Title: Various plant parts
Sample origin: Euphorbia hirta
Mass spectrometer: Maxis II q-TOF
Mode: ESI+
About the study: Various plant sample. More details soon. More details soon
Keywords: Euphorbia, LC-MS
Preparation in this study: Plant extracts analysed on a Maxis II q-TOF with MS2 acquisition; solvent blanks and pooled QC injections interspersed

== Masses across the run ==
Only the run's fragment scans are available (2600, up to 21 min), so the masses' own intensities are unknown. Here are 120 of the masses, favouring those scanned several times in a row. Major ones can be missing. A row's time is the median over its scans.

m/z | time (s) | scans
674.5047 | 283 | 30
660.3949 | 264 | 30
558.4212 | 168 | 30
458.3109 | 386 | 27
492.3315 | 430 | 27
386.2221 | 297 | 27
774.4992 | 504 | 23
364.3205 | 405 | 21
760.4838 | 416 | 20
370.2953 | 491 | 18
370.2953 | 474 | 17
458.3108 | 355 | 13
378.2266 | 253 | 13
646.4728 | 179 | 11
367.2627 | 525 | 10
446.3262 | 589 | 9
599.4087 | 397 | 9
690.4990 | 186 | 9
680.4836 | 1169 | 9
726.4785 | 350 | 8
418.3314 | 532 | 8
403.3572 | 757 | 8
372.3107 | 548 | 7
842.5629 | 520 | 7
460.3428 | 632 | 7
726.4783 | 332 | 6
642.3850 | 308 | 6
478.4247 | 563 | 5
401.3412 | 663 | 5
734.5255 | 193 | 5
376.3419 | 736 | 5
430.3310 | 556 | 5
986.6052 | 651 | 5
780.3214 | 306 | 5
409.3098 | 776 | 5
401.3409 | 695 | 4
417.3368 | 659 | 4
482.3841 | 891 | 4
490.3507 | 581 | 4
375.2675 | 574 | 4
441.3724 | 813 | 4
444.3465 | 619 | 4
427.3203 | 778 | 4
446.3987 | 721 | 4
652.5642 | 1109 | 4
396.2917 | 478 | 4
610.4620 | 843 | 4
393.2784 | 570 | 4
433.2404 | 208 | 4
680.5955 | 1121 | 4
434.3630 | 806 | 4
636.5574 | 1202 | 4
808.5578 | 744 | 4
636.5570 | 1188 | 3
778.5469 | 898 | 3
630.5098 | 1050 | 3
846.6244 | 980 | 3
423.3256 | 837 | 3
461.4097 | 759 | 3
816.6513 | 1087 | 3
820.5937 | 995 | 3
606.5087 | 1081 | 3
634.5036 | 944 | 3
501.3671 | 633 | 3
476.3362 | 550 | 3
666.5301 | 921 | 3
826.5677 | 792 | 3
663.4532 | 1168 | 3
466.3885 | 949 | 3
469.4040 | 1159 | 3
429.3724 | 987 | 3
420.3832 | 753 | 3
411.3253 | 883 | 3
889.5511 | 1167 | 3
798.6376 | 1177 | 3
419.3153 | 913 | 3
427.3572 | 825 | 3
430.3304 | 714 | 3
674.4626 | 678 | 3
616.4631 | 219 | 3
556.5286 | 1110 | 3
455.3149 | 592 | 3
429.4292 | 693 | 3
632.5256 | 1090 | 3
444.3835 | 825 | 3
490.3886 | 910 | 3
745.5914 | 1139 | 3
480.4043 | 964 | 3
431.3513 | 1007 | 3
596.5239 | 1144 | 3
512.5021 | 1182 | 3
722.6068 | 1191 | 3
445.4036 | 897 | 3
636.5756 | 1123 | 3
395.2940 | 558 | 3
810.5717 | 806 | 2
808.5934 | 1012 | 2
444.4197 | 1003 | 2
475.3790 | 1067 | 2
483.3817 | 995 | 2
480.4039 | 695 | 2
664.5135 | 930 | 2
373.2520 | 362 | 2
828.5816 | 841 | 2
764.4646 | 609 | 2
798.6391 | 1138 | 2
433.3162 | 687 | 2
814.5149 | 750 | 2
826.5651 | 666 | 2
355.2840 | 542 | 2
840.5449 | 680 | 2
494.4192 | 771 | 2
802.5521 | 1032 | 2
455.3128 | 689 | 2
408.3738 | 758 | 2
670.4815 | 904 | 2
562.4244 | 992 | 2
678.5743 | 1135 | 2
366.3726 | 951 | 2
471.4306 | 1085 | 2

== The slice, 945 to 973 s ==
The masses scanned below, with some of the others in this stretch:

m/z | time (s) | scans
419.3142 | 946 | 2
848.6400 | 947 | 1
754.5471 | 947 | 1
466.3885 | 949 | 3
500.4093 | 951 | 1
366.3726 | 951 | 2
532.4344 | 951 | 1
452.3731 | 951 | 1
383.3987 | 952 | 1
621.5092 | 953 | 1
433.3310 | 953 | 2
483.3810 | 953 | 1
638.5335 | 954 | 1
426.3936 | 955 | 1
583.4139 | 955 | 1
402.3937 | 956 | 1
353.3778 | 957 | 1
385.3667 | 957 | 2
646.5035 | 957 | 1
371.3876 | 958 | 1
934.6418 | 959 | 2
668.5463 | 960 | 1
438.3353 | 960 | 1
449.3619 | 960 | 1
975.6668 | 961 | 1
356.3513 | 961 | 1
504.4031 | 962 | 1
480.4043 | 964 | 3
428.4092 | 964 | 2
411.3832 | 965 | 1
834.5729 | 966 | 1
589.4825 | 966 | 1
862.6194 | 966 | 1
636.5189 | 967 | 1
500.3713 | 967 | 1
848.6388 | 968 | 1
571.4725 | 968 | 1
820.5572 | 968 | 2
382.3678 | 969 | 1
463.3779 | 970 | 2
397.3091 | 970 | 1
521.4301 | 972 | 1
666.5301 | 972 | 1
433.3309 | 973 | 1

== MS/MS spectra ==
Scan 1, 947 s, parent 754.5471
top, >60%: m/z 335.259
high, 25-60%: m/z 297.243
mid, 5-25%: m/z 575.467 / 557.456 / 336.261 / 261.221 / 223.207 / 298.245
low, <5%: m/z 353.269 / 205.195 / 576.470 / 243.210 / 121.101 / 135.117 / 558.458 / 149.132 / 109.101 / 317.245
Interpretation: Formula only (level 4): ion C42H76NO10+; adduct uncertain.
Peaks: m/z 575.467 C36H63O5+; m/z 557.456 C36H61O4+; m/z 353.269 C21H37O4+; m/z 335.259 C21H35O3+; m/z 297.243 C21H31N+•; m/z 261.221 C18H29O+; m/z 205.195 C15H25+

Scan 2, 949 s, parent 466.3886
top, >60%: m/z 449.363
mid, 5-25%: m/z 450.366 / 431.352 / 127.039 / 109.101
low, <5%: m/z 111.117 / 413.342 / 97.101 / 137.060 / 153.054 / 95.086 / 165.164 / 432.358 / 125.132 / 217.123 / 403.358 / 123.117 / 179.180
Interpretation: The ion is C28H52NO4+. (p = 1.00).
Peaks: m/z 449.363 C28H49O4+ (NH3 lost); m/z 431.352 C28H47O3+ (H2O + NH3 lost); m/z 413.342 C28H45O2+ (2 H2O + NH3 lost); m/z 127.039 C6H7O3+; m/z 111.117 C8H15+; m/z 109.101 C8H13+

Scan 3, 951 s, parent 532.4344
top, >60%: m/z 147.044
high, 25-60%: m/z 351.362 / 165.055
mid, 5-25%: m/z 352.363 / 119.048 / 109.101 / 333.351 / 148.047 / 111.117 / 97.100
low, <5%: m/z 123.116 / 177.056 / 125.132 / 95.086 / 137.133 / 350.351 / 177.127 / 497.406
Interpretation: C33H58NO4+; most likely C33H54O4 as [M+NH4]+. No structure assigned. (p = 0.94). Class: Cinnamic acids and derivatives.
Peaks: m/z 351.362 C24H47O+; m/z 333.351 C24H45+; m/z 165.055 C9H9O3+; m/z 147.044 C9H7O2+; m/z 125.132 C9H17+; m/z 119.048 C8H7O+; m/z 111.117 C8H15+; m/z 109.101 C8H13+

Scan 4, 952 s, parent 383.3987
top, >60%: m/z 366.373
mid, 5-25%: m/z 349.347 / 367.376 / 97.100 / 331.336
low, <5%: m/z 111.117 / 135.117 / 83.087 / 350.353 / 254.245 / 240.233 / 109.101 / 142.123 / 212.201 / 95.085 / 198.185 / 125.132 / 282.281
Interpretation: The ion is C24H51N2O+. (p = 0.98).
Peaks: m/z 366.373 C24H48NO+ (NH3 lost); m/z 97.100 C7H13+

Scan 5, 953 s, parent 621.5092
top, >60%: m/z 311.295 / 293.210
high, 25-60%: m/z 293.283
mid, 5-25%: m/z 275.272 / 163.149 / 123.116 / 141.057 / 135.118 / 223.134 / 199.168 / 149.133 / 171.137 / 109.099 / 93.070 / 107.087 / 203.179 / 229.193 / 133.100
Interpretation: Best ion formula, uncertain: C38H69O6+. (p = 0.89).
Peaks: m/z 311.295 C20H39O2+; m/z 293.283 C20H37O+; m/z 293.210 C18H29O3+; m/z 275.272 C20H35+; m/z 203.179 C15H23+; m/z 199.168 C12H23O2+; m/z 171.137 C10H19O2+; m/z 163.149 C12H19+; m/z 93.070 C7H9+

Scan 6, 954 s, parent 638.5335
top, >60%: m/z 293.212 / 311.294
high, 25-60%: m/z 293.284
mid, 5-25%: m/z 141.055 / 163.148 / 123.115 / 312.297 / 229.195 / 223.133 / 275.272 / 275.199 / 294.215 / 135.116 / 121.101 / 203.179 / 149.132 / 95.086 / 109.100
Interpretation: Best ion formula, uncertain: C38H72NO6+. (p = 0.59).
Peaks: m/z 311.294 C20H39O2+; m/z 293.284 C20H37O+; m/z 293.212 C21H27N+•; m/z 275.272 C20H35+; m/z 275.199 C18H27O2+; m/z 229.195 C17H25+; m/z 223.133 C13H19O3+; m/z 203.179 C15H23+; m/z 163.148 C12H19+; m/z 141.055 C7H9O3+; m/z 109.100 C8H13+; m/z 95.086 C7H11+

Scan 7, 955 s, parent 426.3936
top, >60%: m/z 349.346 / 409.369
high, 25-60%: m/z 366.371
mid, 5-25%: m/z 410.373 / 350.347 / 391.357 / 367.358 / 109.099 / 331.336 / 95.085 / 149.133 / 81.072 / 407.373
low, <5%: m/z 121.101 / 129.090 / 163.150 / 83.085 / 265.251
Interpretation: The ion is C26H52NO3+. (p = 1.00).
Peaks: m/z 391.357 C26H47O2+ (H2O + NH3 lost); m/z 366.371 C24H48NO+ (C2H4O2 lost); m/z 349.346 C24H45O+ (C2H7NO2 lost); m/z 331.336 C24H43+; m/z 95.085 C7H11+; m/z 83.085 C6H11+

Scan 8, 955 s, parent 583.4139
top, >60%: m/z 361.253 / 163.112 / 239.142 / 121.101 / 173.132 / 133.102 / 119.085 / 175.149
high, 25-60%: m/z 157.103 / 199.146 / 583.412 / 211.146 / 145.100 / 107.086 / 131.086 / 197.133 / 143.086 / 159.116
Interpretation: Best ion formula, uncertain: C40H55O3+. (p = 0.80). Class: Prenol lipids.
Ranked candidates for C40H54O3 [M+H]+: Adonixanthin, CC(C=CC=C(C)C=CC1=C(C)CC(O)CC1(C)C)=CC=CC=C(C)C=CC=C(C)C=CC1=C(C)C(=O)C(O)CC1(C)C, p=14%; fritschiellaxanthin, CC(C=CC=C(C)C=CC1=C(C)C(=O)C(O)CC1(C)C)=CC=CC=C(C)C=CC=C(C)C=CC1C(C)=CC(O)CC1(C)C, p=4%; Capsanthone, CC(C=CC=C(C)C=CC(=O)C1(C)CC(=O)CC1(C)C)=CC=CC=C(C)C=CC=C(C)C=CC1=C(C)CC(O)CC1(C)C, p=3%; other, p=79%
Peaks: m/z 583.412 C40H55O3+ precursor; m/z 239.142 C17H19O+; m/z 173.132 C13H17+; m/z 163.112 C11H15O+; m/z 159.116 C12H15+; m/z 145.100 C11H13+; m/z 143.086 C11H11+; m/z 119.085 C9H11+; m/z 107.086 C8H11+

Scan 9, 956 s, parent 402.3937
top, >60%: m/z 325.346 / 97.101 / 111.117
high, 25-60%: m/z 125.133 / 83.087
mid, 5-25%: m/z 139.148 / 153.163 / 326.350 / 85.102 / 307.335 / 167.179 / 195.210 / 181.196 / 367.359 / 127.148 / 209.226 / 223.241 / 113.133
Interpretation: C24H52NO3+; most likely C24H48O3 as [M+NH4]+. No structure assigned. (p = 0.99).
Peaks: m/z 325.346 C22H45O+ (C2H7NO2 lost); m/z 307.335 C22H43+; m/z 209.226 C15H29+; m/z 195.210 C14H27+; m/z 167.179 C12H23+; m/z 153.163 C11H21+; m/z 139.148 C10H19+; m/z 127.148 C9H19+; m/z 125.133 C9H17+; m/z 113.133 C8H17+; m/z 111.117 C8H15+; m/z 97.101 C7H13+; m/z 85.102 C6H13+

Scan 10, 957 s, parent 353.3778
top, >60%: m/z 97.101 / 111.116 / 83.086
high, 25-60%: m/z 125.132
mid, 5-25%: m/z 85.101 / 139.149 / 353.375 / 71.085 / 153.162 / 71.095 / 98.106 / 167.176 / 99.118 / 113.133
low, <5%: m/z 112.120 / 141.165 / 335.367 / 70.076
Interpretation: C24H49O+; most likely C24H48O as [M+H]+. No structure assigned. (p = 0.82). Class: Fatty Acyls.
Peaks: m/z 353.375 C24H49O+ precursor; m/z 153.162 C11H21+; m/z 125.132 C9H17+; m/z 113.133 C8H17+; m/z 111.116 C8H15+; m/z 99.118 C7H15+; m/z 97.101 C7H13+; m/z 85.101 C6H13+; m/z 83.086 C6H11+; m/z 71.085 C5H11+

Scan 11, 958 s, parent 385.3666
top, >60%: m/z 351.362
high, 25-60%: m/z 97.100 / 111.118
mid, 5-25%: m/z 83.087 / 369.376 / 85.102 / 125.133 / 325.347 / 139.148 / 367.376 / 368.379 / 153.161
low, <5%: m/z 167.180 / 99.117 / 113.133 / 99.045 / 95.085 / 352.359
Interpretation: Comes out with scan 9, and the two masses fit one molecule, C24H48O3, as [M+NH4]+ there and [M+H]+ here. The ion is then C24H49O3+.

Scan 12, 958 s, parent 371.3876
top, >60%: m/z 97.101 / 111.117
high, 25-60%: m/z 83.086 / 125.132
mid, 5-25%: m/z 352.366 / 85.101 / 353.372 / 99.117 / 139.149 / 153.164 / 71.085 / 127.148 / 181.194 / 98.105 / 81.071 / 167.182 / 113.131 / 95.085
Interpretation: C24H51O2+; most likely C24H50O2 as [M+H]+. No structure assigned. (p = 0.95). Class: Fatty Acyls.
Ranked candidates for C24H50O2 [M+H]+: 1,24-Tetracosanediol, OCCCCCCCCCCCCCCCCCCCCCCCCO, p=7%; tetracosane-1,14-diol, CCCCCCCCCCC(O)CCCCCCCCCCCCCO, p=6%; tetracosane-1,15-diol, CCCCCCCCCC(O)CCCCCCCCCCCCCCO, p=4%; tetracosane-1,12-diol, CCCCCCCCCCCCC(O)CCCCCCCCCCCO, p=4%; tetracosane-1,19-diol, CCCCCC(O)CCCCCCCCCCCCCCCCCCO, p=3%; other, p=76%
Peaks: m/z 181.194 C13H25+; m/z 153.164 C11H21+; m/z 139.149 C10H19+; m/z 127.148 C9H19+; m/z 125.132 C9H17+; m/z 113.131 C8H17+; m/z 111.117 C8H15+; m/z 99.117 C7H15+; m/z 97.101 C7H13+; m/z 95.085 C7H11+; m/z 85.101 C6H13+; m/z 83.086 C6H11+; m/z 81.071 C6H9+; m/z 71.085 C5H11+

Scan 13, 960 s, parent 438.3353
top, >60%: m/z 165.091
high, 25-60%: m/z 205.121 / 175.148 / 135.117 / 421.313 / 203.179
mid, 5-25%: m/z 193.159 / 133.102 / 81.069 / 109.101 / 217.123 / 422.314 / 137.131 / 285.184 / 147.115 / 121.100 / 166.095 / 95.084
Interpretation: Best ion formula, uncertain: C29H44NO2+. (p = 0.51).
Ranked candidates for C29H40O2 [M+NH4]+: CC(C)=CCCC(C)=CC=CC(C)=CC=CC1(C)CCc2c(C)c(O)c(C)c(C)c2O1, p=14%; other, p=86%
Peaks: m/z 285.184 C19H25O2+; m/z 205.121 C13H17O2+; m/z 203.179 C15H23+; m/z 193.159 C13H21O+; m/z 175.148 C13H19+; m/z 165.091 C10H13O2+; m/z 109.101 C8H13+; m/z 81.069 C6H9+

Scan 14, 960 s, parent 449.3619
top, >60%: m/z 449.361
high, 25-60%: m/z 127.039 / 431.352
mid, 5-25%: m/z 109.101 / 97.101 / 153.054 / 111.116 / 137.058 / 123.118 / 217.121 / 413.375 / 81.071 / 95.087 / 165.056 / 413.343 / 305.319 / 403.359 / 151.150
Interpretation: The ion is C28H49O4+. (p = 0.96).
Peaks: m/z 449.361 C28H49O4+ precursor; m/z 431.352 C28H47O3+ (H2O lost); m/z 305.319 C22H41+; m/z 217.121 C14H17O2+; m/z 153.054 C8H9O3+; m/z 127.039 C6H7O3+; m/z 111.116 C8H15+; m/z 109.101 C8H13+; m/z 97.101 C7H13+

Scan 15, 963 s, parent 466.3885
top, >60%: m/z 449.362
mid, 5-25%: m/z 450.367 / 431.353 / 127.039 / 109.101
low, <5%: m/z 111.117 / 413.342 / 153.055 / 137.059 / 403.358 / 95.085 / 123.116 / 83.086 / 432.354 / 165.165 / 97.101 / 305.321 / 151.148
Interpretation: C28H52NO4+; most likely C28H48O4 as [M+NH4]+. No structure assigned. (p = 0.99).
Ranked candidates for C28H48O4 [M+NH4]+: 4-hydroxy-6-(2-oxotricosyl)pyran-2-one, CCCCCCCCCCCCCCCCCCCCCC(=O)Cc1cc(O)cc(=O)o1, p=29%; other, p=71%
Peaks: m/z 449.362 C28H49O4+ (NH3 lost); m/z 413.342 C28H45O2+ (2 H2O + NH3 lost); m/z 137.059 C8H9O2+; m/z 127.039 C6H7O3+; m/z 111.117 C8H15+; m/z 109.101 C8H13+

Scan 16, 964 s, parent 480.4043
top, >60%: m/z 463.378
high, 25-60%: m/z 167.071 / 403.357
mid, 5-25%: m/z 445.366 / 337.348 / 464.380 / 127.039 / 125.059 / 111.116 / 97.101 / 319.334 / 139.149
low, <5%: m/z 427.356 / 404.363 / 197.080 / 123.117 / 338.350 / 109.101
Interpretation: C29H54NO4+; most likely C29H50O4 as [M+NH4]+. No structure assigned. (p = 0.98).
Ranked candidates for C29H50O4 [M+NH4]+: Alpha-Tocospiro A, CC(=O)C1(O)C(C)=C(C)C(=O)C12CCC(C)(CCCC(C)CCCC(C)CCCC(C)C)O2, p=37%; CC(=O)C12OC(C)(CCCC(C)CCCC(C)CCCC(C)C)CCC1(O)C(=O)C(C)=C2C, p=15%; other, p=48%
Peaks: m/z 463.378 C29H51O4+ (NH3 lost); m/z 445.366 C29H49O3+ (H2O + NH3 lost); m/z 427.356 C29H47O2+ (2 H2O + NH3 lost); m/z 403.357 C27H47O2+ (C2H7NO2 lost); m/z 319.334 C23H43+; m/z 197.080 C10H13O4+; m/z 167.071 C9H11O3+; m/z 139.149 C10H19+; m/z 127.039 C6H7O3+; m/z 125.059 C7H9O2+; m/z 111.116 C8H15+; m/z 97.101 C7H13+

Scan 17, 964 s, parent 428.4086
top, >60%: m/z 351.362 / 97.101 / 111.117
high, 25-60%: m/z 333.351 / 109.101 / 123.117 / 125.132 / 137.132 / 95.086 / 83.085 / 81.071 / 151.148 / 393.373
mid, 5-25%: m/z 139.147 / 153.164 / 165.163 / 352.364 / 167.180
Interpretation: C26H54NO3+; most likely C26H50O3 as [M+NH4]+. No structure assigned. (p = 0.99).
Peaks: m/z 393.373 C26H49O2+ (H2O + NH3 lost); m/z 351.362 C24H47O+ (C2H7NO2 lost); m/z 333.351 C24H45+; m/z 167.180 C12H23+; m/z 165.163 C12H21+; m/z 153.164 C11H21+; m/z 151.148 C11H19+; m/z 139.147 C10H19+; m/z 137.132 C10H17+; m/z 125.132 C9H17+; m/z 111.117 C8H15+; m/z 109.101 C8H13+; m/z 97.101 C7H13+; m/z 95.086 C7H11+; m/z 83.085 C6H11+; m/z 81.071 C6H9+

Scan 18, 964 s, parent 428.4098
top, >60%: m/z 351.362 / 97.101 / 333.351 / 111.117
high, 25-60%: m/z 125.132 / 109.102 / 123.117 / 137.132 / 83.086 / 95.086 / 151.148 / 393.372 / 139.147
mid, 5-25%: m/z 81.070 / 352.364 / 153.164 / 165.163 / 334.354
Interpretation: C26H54NO3+; most likely C26H50O3 as [M+NH4]+. No structure assigned. (p = 0.99).
Peaks: m/z 393.372 C26H49O2+ (H2O + NH3 lost); m/z 351.362 C24H47O+ (C2H7NO2 lost); m/z 333.351 C24H45+; m/z 165.163 C12H21+; m/z 151.148 C11H19+; m/z 139.147 C10H19+; m/z 137.132 C10H17+; m/z 125.132 C9H17+; m/z 111.117 C8H15+; m/z 109.102 C8H13+; m/z 97.101 C7H13+; m/z 95.086 C7H11+; m/z 81.070 C6H9+

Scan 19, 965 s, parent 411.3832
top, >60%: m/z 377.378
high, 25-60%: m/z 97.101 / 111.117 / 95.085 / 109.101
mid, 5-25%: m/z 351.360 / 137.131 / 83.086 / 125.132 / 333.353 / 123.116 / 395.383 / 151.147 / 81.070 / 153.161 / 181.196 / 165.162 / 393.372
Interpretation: Comes out with scan 17, and together they fit one molecule, C26H50O3, as [M+NH4]+ there and [M+H]+ here. That would make the ion C26H51O3+.
Peaks: m/z 393.372 C26H49O2+ (H2O lost); m/z 351.360 C24H47O+ (C2H4O2 lost); m/z 125.132 C9H17+; m/z 111.117 C8H15+; m/z 109.101 C8H13+; m/z 97.101 C7H13+; m/z 95.085 C7H11+; m/z 81.070 C6H9+

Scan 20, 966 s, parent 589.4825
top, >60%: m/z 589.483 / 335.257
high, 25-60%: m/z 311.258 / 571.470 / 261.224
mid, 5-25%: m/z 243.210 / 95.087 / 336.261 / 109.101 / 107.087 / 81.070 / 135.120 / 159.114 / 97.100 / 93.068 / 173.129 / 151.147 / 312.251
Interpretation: C37H65O5+; most likely C37H64O5 as [M+H]+. No structure assigned. (p = 0.95). Class: Glycerolipids.
Peaks: m/z 589.483 C37H65O5+ precursor; m/z 571.470 C37H63O4+ (H2O lost); m/z 335.257 C21H35O3+; m/z 311.258 C19H35O3+; m/z 243.210 C18H27+; m/z 151.147 C11H19+; m/z 109.101 C8H13+; m/z 81.070 C6H9+

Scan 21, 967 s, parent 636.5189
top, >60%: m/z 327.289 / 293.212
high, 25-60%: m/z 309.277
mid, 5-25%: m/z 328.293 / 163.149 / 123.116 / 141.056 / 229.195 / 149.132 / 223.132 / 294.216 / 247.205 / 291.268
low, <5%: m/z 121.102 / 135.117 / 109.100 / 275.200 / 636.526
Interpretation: The ion is C38H70NO6+. (p = 0.98).
Peaks: m/z 636.526 C38H70NO6+ precursor; m/z 327.289 C20H39O3+; m/z 309.277 C20H37O2+; m/z 293.212 C21H27N+•; m/z 291.268 C20H35O+; m/z 247.205 C17H27O+; m/z 229.195 C17H25+; m/z 223.132 C13H19O3+; m/z 163.149 C12H19+

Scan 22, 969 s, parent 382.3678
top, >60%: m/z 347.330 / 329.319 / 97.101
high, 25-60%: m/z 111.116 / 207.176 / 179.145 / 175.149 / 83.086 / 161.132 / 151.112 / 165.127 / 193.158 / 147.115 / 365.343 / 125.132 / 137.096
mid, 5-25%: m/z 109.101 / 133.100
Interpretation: C24H48NO2+; most likely C24H44O2 as [M+NH4]+. No structure assigned. (p = 0.85).
Peaks: m/z 347.330 C24H43O+ (H2O + NH3 lost); m/z 329.319 C24H41+ (2 H2O + NH3 lost); m/z 193.158 C13H21O+; m/z 165.127 C11H17O+; m/z 151.112 C10H15O+; m/z 137.096 C9H13O+; m/z 125.132 C9H17+; m/z 111.116 C8H15+; m/z 109.101 C8H13+; m/z 97.101 C7H13+; m/z 83.086 C6H11+

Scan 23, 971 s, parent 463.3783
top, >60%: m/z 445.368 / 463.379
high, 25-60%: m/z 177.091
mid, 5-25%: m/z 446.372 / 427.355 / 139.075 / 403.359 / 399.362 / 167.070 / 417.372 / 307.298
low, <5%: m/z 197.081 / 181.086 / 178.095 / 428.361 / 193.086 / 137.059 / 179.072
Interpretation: The ion is C29H51O4+. (p = 1.00).
Peaks: m/z 463.379 C29H51O4+ precursor; m/z 445.368 C29H49O3+ (H2O lost); m/z 427.355 C29H47O2+ (2 H2O lost); m/z 417.372 C28H49O2+ (CH2O2 lost); m/z 399.362 C28H47O+ (CH2O2 + H2O lost); m/z 307.298 C21H39O+; m/z 197.081 C10H13O4+; m/z 193.086 C11H13O3+; m/z 181.086 C10H13O3+; m/z 177.091 C11H13O2+; m/z 167.070 C9H11O3+; m/z 139.075 C8H11O2+; m/z 137.059 C8H9O2+

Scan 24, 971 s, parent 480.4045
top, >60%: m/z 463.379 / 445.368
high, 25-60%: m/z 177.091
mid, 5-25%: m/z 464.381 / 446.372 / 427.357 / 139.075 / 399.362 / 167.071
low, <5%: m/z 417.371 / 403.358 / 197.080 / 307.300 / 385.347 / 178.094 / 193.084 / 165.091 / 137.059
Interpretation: The ion is C29H54NO4+. (p = 1.00).
Peaks: m/z 463.379 C29H51O4+ (NH3 lost); m/z 445.368 C29H49O3+ (H2O + NH3 lost); m/z 427.357 C29H47O2+ (2 H2O + NH3 lost); m/z 417.371 C28H49O2+ (CH5NO2 lost); m/z 403.358 C27H47O2+ (C2H7NO2 lost); m/z 399.362 C28H47O+; m/z 177.091 C11H13O2+; m/z 167.071 C9H11O3+; m/z 139.075 C8H11O2+

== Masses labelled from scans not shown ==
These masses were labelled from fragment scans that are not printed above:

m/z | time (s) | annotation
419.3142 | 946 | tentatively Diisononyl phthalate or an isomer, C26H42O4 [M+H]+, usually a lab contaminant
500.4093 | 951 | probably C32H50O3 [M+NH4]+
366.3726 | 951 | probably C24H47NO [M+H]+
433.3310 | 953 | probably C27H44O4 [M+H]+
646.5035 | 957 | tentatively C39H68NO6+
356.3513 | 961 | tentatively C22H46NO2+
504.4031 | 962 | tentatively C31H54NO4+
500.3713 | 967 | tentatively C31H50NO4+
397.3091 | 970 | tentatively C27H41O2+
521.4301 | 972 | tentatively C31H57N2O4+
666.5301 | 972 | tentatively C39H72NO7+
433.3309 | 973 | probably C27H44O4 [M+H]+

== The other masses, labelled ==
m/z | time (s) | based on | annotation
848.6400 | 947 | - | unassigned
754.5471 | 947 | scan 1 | C42H76NO10+
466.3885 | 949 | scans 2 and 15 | probably C28H48O4 [M+NH4]+
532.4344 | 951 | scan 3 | probably C33H54O4 [M+NH4]+
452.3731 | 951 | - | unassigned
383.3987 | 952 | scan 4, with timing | probably [M+NH4]+ of the molecule that gives 366.3726 (C24H47NO)
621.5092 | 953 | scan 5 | tentatively C38H69O6+
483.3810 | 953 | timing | probably [M+H]+ of the molecule that gives 500.4093 (C32H50O3)
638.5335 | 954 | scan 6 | tentatively C38H72NO6+
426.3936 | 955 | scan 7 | C26H52NO3+
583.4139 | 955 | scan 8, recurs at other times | tentatively C40H55O3+ (perhaps background, or a peak's tail)
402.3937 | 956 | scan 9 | probably C24H48O3 [M+NH4]+
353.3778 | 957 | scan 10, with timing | probably [M+H-H2O]+ of the molecule that gives 371.3876 (C24H50O2)
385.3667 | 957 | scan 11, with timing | probably [M+H]+ of the molecule that gives 402.3937 (C24H48O3)
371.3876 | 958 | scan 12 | probably C24H50O2 [M+H]+
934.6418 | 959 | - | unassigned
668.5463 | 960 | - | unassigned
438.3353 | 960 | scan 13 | tentatively C29H44NO2+
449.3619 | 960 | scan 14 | C28H49O4+
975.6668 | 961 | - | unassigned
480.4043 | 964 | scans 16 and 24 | probably C29H50O4 [M+NH4]+
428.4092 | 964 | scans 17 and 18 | probably C26H50O3 [M+NH4]+
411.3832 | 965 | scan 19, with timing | probably [M+H]+ of the molecule that gives 428.4092 (C26H50O3)
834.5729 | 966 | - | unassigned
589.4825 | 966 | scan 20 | probably C37H64O5 [M+H]+
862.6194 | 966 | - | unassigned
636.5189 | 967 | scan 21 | C38H70NO6+
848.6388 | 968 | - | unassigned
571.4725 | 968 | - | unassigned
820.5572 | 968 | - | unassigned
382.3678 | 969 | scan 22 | probably C24H44O2 [M+NH4]+
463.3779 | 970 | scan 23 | C29H51O4+

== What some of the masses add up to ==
- At 951 s, 2 masses probably come from one molecule, C32H50O3: 500.4093 [M+NH4]+ and 483.3810 [M+H]+.
- At 951 s, 2 masses probably come from one molecule, C24H47NO: 366.3726 [M+H]+ and 383.3987 [M+NH4]+.
- At 956 s, 2 masses probably come from one molecule, C24H48O3: 402.3937 [M+NH4]+ and 385.3667 [M+H]+.
- At 958 s, 2 masses probably come from one molecule, C24H50O2: 371.3876 [M+H]+ and 353.3778 [M+H-H2O]+.
- At 964 s, 2 masses probably come from one molecule, C26H50O3: 428.4092 [M+NH4]+ and 411.3832 [M+H]+.